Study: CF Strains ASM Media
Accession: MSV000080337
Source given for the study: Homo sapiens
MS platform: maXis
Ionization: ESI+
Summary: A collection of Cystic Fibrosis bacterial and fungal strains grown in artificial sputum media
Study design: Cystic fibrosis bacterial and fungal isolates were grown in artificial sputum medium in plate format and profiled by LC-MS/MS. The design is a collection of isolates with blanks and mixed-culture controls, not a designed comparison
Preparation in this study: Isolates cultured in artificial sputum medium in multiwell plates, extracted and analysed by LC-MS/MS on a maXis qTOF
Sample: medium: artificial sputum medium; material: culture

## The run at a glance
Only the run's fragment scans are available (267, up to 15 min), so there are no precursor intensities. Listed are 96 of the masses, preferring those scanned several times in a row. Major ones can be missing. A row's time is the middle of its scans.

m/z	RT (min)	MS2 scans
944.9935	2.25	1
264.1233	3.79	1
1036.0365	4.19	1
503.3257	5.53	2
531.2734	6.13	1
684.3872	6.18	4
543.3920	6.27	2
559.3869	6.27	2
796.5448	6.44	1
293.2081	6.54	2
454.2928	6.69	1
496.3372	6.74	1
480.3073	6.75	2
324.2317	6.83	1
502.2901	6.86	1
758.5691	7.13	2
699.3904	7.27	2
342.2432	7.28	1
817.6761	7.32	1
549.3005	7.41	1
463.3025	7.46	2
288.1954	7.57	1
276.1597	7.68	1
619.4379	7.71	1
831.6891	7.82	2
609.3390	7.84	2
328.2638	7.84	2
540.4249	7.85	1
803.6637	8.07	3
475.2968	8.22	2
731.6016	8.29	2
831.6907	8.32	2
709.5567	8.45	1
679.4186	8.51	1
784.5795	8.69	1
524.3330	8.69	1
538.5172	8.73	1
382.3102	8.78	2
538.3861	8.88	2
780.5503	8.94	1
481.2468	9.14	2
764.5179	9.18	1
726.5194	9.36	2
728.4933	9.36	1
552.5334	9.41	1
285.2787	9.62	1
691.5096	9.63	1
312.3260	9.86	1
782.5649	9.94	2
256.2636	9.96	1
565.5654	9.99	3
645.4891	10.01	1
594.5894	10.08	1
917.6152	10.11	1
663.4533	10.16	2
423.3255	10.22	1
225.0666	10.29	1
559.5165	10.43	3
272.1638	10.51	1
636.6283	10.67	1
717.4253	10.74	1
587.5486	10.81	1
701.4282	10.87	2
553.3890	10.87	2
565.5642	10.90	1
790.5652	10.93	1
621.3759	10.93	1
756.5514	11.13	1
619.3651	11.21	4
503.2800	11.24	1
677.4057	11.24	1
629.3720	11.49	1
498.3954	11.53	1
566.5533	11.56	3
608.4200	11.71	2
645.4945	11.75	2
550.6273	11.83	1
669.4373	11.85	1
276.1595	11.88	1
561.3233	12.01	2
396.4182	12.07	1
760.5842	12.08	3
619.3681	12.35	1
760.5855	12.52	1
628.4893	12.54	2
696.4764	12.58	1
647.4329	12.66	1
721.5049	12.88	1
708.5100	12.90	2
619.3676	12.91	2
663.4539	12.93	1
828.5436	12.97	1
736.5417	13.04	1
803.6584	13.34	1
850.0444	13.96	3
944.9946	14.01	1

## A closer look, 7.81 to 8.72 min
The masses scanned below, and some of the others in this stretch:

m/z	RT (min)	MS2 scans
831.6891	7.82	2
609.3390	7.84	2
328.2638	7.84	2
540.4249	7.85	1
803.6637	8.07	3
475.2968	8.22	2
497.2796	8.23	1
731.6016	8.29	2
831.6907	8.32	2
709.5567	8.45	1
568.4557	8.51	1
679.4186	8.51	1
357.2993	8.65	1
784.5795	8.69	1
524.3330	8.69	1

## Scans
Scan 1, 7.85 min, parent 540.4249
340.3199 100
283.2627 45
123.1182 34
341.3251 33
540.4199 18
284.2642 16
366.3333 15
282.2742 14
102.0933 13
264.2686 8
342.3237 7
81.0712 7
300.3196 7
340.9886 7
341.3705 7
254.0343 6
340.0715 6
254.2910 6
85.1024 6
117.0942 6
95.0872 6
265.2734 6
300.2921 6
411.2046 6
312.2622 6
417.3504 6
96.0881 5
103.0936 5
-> Fragments: 340.3199 C21H42NO2+, 283.2627 C18H35O2+. C31H58NO6+; most likely C31H57NO6 as [M+H]+. No structure assigned.
Candidates for C31H57NO6 [M+H]+, with the chance of each: 23% CCCCCCCCCCCCCCCC(=O)OCCN1C(C)(C)CC(OC(=O)CCC(=O)O)CC1(C)C (in silico); 77% other

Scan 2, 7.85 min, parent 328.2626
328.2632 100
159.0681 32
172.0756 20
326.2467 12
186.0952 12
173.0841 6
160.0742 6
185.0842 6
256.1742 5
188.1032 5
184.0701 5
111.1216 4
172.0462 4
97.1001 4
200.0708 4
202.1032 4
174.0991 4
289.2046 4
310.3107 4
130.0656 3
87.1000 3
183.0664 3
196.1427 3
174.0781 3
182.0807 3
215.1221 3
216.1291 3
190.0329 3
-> Peaks explained: 172.0756 C11H10NO+, 130.0656 C9H8N+, 97.1001 C7H13+. C22H34NO+; most likely C22H33NO as [M+H]+. No structure assigned.

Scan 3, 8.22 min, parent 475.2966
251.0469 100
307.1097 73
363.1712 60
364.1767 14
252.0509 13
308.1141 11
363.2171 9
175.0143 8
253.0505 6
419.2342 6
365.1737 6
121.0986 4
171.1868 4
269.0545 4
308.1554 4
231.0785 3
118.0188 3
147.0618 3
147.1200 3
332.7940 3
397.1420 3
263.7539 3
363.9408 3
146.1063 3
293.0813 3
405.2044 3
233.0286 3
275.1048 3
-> Assigned product ions: 307.1097 C16H20O4P+, 251.0469 C12H12O4P+. [M+H]+ of C28H43O4P; best candidate, uncertain: bis(2,4-ditert-butylphenyl) hydrogen phosphate, CC(C)(C)c1ccc(OP(=O)(O)Oc2ccc(C(C)(C)C)cc2C(C)(C)C)c(C(C)(C)C)c1.
Candidates for C28H43O4P [M+H]+, with the chance of each: 67% bis(2,4-ditert-butylphenyl) hydrogen phosphate, CC(C)(C)c1ccc(OP(=O)(O)Oc2ccc(C(C)(C)C)cc2C(C)(C)C)c(C(C)(C)C)c1; 33% other

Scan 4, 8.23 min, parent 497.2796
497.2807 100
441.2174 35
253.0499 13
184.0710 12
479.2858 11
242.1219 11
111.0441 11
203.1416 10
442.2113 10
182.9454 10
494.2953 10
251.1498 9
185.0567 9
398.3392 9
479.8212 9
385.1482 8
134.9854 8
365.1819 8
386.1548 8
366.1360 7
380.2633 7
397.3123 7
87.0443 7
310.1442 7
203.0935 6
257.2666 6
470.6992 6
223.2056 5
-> Appears at about the same time as scan 3, and together they fit one molecule, C28H43O4P, as [M+H]+ there and [M+Na]+ here. From this scan alone: Precursor loses C4H8 to 441.2174. By mass alone: 87.0443 C4H7O2+.

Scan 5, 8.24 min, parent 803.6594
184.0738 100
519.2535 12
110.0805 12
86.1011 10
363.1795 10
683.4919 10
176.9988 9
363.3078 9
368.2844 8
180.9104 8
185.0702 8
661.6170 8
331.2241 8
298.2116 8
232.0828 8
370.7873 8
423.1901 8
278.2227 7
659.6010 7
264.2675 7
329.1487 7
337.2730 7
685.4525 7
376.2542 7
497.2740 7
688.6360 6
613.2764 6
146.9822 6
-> Tentative composition C45H92N2O7P+. A better scan would help confirm this.

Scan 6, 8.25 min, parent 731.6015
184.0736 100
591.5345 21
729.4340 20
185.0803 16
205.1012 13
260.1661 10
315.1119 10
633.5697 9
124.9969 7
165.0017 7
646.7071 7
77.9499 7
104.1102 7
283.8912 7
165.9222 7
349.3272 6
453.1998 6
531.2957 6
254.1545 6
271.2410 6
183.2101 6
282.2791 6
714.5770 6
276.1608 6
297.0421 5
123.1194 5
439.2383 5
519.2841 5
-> Peaks explained: 633.5697 C36H78N2O4P+, 260.1661 C16H22NO2+, 205.1012 C16H13+, 184.0736 C5H15NO4P+. Tentative composition C41H84N2O6P+.

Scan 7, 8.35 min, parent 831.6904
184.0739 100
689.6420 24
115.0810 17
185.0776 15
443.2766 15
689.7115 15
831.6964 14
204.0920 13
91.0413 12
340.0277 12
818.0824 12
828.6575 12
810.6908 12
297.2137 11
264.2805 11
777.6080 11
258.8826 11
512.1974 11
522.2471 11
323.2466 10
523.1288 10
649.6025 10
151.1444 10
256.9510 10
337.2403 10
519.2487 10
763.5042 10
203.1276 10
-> Tentative composition C47H96N2O7P+. A better scan would help confirm this.

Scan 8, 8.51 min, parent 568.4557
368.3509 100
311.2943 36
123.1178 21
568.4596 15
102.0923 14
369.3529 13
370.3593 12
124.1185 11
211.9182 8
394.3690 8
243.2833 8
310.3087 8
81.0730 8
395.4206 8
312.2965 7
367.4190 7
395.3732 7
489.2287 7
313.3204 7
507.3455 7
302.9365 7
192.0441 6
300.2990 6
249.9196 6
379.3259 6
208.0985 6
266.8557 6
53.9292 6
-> C33H62NO6+; most likely C33H61NO6 as [M+H]+. No structure assigned. A better scan would help confirm this.
Candidates for C33H61NO6 [M+H]+, with the chance of each: 18% CCCCCCCCCCCCCCCCCC(=O)OCCN1C(C)(C)CC(OC(=O)CCC(=O)O)CC1(C)C (in silico); 82% other

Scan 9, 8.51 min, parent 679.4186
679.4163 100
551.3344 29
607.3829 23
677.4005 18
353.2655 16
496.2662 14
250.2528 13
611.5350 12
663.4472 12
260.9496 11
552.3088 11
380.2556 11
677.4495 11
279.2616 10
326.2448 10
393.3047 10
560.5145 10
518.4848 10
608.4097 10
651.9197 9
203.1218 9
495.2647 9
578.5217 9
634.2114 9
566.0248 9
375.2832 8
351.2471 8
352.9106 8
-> Tentative composition C39H60NaO8+. This ion alone may not settle the call.

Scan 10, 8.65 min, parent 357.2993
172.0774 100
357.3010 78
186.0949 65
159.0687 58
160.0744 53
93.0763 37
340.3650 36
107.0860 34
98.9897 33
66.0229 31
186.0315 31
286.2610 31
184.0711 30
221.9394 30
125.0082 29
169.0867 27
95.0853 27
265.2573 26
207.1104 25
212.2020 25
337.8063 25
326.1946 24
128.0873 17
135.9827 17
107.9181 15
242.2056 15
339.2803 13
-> By mass alone: 107.0860 C8H11+, 95.0853 C7H11+.

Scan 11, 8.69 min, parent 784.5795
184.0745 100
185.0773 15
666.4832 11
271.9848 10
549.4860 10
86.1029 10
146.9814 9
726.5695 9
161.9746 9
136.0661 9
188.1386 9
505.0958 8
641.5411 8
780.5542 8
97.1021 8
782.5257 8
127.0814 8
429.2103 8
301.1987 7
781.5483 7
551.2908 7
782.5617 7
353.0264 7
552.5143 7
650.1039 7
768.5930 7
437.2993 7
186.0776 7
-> Fragment formulas: 666.4832 C38H69NO6P+, 549.4860 C35H65O4+, 97.1021 C7H13+. Likely the lipid PC 36:3 (C44H82NO8P, [M+H]+).

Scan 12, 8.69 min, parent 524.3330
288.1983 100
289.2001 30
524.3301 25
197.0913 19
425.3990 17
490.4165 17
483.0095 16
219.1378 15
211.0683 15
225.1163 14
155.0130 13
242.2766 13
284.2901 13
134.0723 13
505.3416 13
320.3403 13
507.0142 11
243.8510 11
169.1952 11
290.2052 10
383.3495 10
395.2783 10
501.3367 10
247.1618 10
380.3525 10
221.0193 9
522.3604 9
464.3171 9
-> By mass alone: 169.1952 C12H25+. Formula candidates: C27H46N3O7+ 0.09.

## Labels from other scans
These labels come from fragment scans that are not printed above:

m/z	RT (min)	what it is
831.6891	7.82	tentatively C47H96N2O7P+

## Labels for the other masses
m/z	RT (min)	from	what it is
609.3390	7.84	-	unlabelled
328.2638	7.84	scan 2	probably C22H33NO [M+H]+
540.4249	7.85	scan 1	probably C31H57NO6 [M+H]+
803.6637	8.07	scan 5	tentatively C45H92N2O7P+
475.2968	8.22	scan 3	tentatively bis(2,4-ditert-butylphenyl) hydrogen phosphate, C28H43O4P [M+H]+, usually a lab contaminant
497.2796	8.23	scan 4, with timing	probably [M+Na]+ of the molecule that gives 475.2968 (C28H43O4P), usually a lab contaminant
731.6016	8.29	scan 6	tentatively C41H84N2O6P+
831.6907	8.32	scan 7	tentatively C47H96N2O7P+
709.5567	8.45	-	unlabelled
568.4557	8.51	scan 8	probably C33H61NO6 [M+H]+
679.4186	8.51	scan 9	tentatively C39H60NaO8+
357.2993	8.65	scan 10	unlabelled
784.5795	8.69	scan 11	likely PC 36:3, C44H82NO8P [M+H]+
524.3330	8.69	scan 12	unlabelled

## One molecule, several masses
- At 8.22 min, 2 masses probably come from one molecule, tentatively bis(2,4-ditert-butylphenyl) hydrogen phosphate (C28H43O4P), usually a lab contaminant: 475.2968 [M+H]+ and 497.2796 [M+Na]+.